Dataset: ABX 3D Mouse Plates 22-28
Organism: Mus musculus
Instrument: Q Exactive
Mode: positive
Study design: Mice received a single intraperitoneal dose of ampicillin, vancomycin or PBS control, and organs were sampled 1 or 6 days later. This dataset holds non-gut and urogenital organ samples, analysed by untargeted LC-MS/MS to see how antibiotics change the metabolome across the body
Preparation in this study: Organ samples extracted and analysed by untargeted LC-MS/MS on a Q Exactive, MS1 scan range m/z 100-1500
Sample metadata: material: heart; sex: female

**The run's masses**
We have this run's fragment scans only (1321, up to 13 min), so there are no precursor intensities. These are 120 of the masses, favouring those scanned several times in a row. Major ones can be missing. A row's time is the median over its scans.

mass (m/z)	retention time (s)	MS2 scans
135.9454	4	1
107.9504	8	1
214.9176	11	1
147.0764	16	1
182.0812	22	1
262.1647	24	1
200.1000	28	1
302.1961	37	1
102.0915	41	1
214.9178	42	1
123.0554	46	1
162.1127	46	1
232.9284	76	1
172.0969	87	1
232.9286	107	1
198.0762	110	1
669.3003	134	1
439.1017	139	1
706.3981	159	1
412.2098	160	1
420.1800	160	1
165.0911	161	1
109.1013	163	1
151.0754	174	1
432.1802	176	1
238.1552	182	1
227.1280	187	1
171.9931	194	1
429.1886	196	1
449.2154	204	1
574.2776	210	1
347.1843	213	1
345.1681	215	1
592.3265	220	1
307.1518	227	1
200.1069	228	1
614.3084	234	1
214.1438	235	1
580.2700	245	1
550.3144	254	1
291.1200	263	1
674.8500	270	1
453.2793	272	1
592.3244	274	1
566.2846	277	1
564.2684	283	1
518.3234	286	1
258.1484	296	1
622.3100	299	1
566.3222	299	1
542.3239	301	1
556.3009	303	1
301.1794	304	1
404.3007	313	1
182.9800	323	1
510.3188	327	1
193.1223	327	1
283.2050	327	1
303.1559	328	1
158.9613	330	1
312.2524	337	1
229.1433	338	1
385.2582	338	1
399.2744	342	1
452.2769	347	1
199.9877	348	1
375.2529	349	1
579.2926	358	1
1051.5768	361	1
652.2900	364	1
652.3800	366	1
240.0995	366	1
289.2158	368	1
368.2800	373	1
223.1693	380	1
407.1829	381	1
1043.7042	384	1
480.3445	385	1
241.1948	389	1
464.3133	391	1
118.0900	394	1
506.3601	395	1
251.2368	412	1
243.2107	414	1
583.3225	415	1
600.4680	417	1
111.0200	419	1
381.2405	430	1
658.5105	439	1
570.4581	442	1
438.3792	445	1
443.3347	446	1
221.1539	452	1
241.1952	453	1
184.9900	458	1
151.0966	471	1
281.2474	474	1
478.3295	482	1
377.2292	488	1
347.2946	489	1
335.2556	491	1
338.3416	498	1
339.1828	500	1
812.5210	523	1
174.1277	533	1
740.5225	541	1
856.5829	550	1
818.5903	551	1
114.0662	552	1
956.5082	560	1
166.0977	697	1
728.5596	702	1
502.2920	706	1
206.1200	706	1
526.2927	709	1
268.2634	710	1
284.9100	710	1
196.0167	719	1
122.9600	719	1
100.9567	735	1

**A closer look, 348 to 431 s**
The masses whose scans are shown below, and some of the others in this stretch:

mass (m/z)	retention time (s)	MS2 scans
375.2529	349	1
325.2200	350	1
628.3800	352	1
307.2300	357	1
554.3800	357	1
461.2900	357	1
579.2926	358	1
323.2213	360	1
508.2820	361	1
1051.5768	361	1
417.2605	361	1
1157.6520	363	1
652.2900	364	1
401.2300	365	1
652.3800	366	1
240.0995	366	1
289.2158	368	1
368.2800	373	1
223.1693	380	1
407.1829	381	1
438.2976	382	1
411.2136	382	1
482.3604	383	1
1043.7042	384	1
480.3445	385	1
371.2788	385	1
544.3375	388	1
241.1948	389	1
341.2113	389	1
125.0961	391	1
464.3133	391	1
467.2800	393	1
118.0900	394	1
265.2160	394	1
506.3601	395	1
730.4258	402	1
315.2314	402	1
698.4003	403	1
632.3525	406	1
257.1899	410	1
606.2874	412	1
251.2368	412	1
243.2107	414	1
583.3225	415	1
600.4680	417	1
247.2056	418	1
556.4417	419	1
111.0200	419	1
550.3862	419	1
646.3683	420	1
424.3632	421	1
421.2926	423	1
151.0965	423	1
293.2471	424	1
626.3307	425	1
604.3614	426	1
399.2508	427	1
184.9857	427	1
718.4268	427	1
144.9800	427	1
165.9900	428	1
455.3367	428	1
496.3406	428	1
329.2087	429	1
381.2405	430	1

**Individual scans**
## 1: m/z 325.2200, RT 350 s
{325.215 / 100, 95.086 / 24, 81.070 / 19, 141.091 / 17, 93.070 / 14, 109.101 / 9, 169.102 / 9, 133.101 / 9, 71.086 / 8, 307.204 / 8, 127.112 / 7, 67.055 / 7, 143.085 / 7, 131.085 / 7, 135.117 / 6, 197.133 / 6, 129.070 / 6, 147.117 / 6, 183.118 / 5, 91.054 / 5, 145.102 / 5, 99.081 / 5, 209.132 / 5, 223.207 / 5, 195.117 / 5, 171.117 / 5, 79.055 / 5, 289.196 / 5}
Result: Candidate ion formulas, none certain: C19H33O2S+, score 0.57. Under C19H33O2S+: assigned ions: 169.102 C13H13+, 141.091 C8H13O2+, 109.101 C8H13+, 95.086 C7H11+, 93.070 C7H9+, 81.070 C6H9+.

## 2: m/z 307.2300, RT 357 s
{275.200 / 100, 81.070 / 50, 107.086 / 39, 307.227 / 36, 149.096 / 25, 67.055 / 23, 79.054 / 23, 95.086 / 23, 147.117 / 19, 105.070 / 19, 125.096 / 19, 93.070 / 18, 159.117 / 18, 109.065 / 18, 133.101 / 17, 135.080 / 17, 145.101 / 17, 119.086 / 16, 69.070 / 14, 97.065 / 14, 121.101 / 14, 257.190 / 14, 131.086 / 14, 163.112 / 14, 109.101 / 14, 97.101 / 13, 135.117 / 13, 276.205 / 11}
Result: Fragments with one fitting formula: 107.086 C8H11+, 95.086 C7H11+, 81.070 C6H9+, 79.054 C6H7+, 67.055 C5H7+.

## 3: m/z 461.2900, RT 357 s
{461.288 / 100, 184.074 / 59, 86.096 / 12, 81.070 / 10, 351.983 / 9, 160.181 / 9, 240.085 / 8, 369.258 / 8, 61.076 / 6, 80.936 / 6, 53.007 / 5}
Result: Fragments with one fitting formula: 160.181 C8H22N3+, 86.096 C5H12N+, 81.070 C6H9+, 61.076 C2H9N2+.

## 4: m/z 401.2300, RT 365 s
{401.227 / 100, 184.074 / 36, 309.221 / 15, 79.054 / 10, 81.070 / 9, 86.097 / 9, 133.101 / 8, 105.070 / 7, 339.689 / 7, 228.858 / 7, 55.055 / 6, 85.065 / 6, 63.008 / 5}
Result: Fragments with one fitting formula: 133.101 C10H13+, 105.070 C8H9+, 86.097 C5H12N+, 81.070 C6H9+, 79.054 C6H7+.

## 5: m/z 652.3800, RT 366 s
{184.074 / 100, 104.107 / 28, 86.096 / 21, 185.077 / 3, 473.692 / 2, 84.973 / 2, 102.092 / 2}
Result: Ion formula probably C31H59NO11P+.

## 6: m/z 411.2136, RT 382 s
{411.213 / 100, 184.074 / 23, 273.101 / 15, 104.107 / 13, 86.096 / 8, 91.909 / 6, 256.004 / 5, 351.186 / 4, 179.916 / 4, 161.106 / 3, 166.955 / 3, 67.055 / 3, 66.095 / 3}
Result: Fragments with one fitting formula: 104.107 C5H14NO+, 86.096 C5H12N+, 67.055 C5H7+.

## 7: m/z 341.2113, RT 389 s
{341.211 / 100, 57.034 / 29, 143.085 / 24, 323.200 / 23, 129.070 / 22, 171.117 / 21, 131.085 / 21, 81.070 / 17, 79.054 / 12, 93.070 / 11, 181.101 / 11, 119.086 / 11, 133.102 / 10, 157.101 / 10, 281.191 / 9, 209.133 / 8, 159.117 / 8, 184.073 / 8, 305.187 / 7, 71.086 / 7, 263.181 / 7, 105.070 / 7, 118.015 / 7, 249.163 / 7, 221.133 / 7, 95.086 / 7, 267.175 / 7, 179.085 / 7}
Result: Peaks explained: 143.085 C11H11+, 57.034 C3H5O+. Ion formula C22H29O3+; adduct and structure open. (p = 0.99)

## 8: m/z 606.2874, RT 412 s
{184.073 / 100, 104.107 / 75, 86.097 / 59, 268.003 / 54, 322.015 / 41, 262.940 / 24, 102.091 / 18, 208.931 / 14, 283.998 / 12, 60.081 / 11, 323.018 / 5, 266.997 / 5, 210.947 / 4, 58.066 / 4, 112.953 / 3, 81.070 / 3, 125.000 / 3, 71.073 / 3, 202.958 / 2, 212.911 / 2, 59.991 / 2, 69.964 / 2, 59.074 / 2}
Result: Fragments with one fitting formula: 104.107 C5H14NO+, 102.091 C5H12NO+, 86.097 C5H12N+, 60.081 C3H10N+.

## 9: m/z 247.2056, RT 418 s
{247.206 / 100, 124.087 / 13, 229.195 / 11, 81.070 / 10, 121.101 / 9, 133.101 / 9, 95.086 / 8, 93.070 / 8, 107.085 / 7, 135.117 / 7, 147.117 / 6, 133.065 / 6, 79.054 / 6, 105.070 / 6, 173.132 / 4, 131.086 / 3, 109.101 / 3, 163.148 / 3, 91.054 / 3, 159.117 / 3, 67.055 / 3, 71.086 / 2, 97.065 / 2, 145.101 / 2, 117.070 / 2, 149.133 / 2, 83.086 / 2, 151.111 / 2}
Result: Losses from the precursor: H2O to 229.195. Ion formula C17H27O+; adduct and structure open. (p = 1.00)

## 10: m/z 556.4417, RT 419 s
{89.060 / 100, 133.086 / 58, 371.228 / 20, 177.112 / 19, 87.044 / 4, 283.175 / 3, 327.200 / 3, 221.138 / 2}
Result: Likely Octaethylene glycol monododecyl ether, CCCCCCCCCCCCOCCOCCOCCOCCOCCOCCOCCOCCO or a close isomer (C28H58O9, [M+NH4]+). (p = 0.75)

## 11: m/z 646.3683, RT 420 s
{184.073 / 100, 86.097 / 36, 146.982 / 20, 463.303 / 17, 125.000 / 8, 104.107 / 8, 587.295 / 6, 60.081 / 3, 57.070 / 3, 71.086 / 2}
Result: Fragments: 587.295 C27H49NaO10P+, 463.303 C25H44NaO6+, 146.982 C2H5NaO4P+, 104.107 C5H14NO+, 86.097 C5H12N+. Ion formula probably C30H58NNaO10P+. (p = 0.65)

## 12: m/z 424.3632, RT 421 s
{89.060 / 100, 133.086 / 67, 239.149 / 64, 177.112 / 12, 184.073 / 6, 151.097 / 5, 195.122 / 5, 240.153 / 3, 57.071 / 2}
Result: Likely Laureth-5, CCCCCCCCCCCCOCCOCCOCCOCCOCCO or a close isomer (C22H46O6, [M+NH4]+). (p = 0.78). Likely class: Organooxygen compounds.
Possible structures for C22H46O6 [M+NH4]+ (probability):
49% Laureth-5, CCCCCCCCCCCCOCCOCCOCCOCCOCCO
17% CCCCCCCCCCC(C)OCCOCCOCCOCCOCCO
9% CCCCCCCCCC(CC)OCCOCCOCCOCCOCCO
4% CCCCCCCC(CCCC)OCCOCCOCCOCCOCCO
21% none of these

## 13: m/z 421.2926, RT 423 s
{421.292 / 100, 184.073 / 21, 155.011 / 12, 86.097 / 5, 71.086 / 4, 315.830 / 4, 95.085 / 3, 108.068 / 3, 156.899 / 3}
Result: Fragments with one fitting formula: 95.085 C7H11+, 86.097 C5H12N+, 71.086 C5H11+.

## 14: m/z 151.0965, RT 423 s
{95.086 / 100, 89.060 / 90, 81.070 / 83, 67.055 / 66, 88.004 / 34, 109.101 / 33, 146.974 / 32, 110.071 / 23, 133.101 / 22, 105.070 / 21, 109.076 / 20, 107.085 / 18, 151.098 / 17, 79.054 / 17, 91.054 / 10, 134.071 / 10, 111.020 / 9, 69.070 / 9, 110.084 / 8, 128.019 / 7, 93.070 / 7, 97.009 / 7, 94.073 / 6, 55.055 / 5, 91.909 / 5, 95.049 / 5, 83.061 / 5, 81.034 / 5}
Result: Fragment formulas: 89.060 C4H9O2+, 67.055 C5H7+. Ion formula C6H15O4+; adduct and structure open.

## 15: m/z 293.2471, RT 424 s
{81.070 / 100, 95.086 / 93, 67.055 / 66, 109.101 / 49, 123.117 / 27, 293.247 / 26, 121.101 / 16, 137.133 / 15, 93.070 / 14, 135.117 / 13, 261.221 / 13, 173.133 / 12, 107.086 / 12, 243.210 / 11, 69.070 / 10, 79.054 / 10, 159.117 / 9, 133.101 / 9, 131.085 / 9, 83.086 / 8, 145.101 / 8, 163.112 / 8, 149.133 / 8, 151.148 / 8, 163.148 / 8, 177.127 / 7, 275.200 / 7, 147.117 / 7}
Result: Losses from the precursor: CH4O to 261.221. Peaks explained: 123.117 C9H15+, 121.101 C9H13+, 109.101 C8H13+, 95.086 C7H11+, 81.070 C6H9+, 67.055 C5H7+. A weak lead: FA 18:3 methyl ester, C19H32O2, [M+H]+. (p = 0.59)

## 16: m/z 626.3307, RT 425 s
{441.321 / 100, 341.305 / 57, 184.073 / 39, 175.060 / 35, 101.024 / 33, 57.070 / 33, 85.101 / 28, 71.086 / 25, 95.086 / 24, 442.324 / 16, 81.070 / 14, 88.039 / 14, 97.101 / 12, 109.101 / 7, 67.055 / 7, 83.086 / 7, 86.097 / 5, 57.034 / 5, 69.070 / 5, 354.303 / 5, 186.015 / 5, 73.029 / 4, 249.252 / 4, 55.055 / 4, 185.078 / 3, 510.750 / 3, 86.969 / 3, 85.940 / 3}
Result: Peaks explained: 441.321 C25H45O6+, 341.305 C21H41O3+, 184.073 C5H15NO4P+, 175.060 C7H11O5+, 101.024 C4H5O3+, 57.070 C4H9+. Ion formula probably C28H53NO12P+. (p = 0.62)

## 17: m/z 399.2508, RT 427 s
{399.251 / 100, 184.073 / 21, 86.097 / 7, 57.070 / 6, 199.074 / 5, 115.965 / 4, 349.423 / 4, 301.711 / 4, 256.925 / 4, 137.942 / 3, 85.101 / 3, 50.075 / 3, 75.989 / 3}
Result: Fragments with one fitting formula: 86.097 C5H12N+, 85.101 C6H13+, 57.070 C4H9+.

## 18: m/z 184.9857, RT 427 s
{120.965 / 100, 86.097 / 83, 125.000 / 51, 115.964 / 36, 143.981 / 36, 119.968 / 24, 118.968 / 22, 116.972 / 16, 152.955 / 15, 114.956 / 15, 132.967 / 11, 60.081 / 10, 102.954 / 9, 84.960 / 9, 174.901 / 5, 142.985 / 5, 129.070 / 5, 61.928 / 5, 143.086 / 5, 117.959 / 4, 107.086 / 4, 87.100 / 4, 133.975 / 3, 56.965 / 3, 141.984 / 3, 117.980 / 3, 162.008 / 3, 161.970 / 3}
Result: Likely inorganic or metal-containing ion. (p = 0.80)

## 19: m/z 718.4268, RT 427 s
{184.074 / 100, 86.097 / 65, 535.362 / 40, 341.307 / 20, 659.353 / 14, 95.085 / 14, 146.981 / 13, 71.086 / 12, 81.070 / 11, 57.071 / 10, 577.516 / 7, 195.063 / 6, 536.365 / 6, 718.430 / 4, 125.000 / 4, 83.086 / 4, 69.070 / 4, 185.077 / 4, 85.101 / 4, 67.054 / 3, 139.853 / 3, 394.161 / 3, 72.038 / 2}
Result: Losses from the precursor: C3H9N to 659.353. Ion formula probably C34H66NNaO11P+. (p = 0.84) Likely class: Glycerophospholipids.

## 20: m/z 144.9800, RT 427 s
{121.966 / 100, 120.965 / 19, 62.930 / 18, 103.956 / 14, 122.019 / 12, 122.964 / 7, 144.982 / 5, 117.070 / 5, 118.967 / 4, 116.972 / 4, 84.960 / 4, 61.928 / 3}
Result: Likely inorganic or metal-containing ion. (p = 0.80)

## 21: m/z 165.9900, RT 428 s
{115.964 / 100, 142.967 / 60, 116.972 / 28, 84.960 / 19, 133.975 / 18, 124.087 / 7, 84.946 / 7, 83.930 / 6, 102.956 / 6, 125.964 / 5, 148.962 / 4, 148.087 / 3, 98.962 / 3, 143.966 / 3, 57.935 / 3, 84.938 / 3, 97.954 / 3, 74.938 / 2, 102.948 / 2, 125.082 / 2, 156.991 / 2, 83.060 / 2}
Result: Likely inorganic or metal-containing ion. (p = 0.80)

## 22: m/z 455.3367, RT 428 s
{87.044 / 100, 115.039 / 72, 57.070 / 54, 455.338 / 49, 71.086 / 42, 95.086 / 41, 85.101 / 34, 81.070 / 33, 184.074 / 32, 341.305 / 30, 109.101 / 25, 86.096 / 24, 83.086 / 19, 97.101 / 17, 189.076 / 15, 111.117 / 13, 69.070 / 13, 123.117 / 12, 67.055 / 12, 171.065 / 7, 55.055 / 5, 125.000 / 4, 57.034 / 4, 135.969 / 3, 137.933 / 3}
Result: Fragments with one fitting formula: 115.039 C5H7O3+, 95.086 C7H11+, 87.044 C4H7O2+, 71.086 C5H11+, 57.070 C4H9+.

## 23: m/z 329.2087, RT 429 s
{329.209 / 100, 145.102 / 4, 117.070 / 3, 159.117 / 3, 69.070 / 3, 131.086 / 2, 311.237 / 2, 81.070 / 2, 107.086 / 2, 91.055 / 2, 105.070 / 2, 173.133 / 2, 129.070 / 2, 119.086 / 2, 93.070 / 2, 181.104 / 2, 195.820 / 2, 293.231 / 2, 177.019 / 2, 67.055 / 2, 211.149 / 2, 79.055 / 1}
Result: C19H30NaO3+; most likely C19H30O3 as [M+Na]+. No structure assigned. (p = 0.71).
Possible structures for C19H30O3 [M+Na]+ (probability):
32% CC12CC(O)C3C(CCC4CC(O)CCC43C)C1CCC2=O
7% Androstenetriol, CC12CCC(O)CC1=CCC1C2CCC2(C)C(O)C(O)CC12
5% CC12CCC3C(CC(O)C4CC(=O)CCC43C)C1CC(O)C2
56% none of these

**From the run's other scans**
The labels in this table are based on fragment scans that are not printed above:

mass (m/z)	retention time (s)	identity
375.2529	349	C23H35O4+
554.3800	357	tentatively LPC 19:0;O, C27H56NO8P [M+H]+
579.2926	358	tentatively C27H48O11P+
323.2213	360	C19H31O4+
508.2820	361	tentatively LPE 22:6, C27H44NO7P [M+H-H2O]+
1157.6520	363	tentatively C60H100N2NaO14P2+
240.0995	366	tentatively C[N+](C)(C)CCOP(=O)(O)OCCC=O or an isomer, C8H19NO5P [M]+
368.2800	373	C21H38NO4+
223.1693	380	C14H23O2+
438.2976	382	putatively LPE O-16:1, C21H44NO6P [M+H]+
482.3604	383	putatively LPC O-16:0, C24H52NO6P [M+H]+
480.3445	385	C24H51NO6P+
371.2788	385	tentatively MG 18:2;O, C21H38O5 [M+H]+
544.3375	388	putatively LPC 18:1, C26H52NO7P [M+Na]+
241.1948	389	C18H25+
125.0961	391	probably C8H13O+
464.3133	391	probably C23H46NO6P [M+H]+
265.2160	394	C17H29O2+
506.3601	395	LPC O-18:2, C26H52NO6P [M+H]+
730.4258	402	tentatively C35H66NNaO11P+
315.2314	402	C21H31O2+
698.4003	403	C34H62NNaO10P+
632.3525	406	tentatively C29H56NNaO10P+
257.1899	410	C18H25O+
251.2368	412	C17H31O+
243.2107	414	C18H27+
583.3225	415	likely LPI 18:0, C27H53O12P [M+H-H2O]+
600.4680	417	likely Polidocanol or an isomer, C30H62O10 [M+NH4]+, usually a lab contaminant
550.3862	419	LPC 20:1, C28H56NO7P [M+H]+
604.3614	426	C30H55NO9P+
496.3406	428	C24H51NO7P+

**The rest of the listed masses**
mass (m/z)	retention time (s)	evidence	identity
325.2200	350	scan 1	no label
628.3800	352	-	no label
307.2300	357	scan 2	no label
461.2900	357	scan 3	no label
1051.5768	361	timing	probably [2M+H]+ of the molecule that gives 508.2820 (tentatively LPE 22:6)
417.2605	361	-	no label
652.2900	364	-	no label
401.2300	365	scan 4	no label
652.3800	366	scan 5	tentatively C31H59NO11P+
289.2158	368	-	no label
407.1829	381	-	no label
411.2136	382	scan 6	no label
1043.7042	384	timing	probably [2M+H]+ of the molecule that gives 544.3375 (putatively LPC 18:1)
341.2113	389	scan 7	C22H29O3+
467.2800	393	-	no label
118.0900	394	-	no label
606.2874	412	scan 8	no label
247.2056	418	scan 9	C17H27O+
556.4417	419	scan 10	likely Octaethylene glycol monododecyl ether or an isomer, C28H58O9 [M+NH4]+, usually a lab contaminant
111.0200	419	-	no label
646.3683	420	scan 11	tentatively C30H58NNaO10P+
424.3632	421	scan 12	likely Laureth-5 or an isomer, C22H46O6 [M+NH4]+, usually a lab contaminant
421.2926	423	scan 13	no label
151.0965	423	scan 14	probably C6H15O4+
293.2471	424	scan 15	tentatively FA 18:3 methyl ester, C19H32O2 [M+H]+
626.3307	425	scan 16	tentatively C28H53NO12P+
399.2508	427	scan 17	no label
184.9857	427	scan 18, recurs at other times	probably an inorganic or metal-containing ion (perhaps background, or a peak's tail)
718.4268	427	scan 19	tentatively C34H66NNaO11P+
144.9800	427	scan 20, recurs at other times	probably an inorganic or metal-containing ion (perhaps background, or a peak's tail)
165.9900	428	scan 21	probably an inorganic or metal-containing ion
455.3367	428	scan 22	no label
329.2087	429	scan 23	probably C19H30O3 [M+Na]+
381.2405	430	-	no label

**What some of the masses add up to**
- At 361 s, 2 masses probably come from one molecule, tentatively LPE 22:6 (C27H44NO7P): 508.2820 [M+H-H2O]+ and 1051.5768 [2M+H]+.
- At 388 s, 2 masses probably come from one molecule, putatively LPC 18:1 (C26H52NO7P): 544.3375 [M+Na]+ and 1043.7042 [2M+H]+.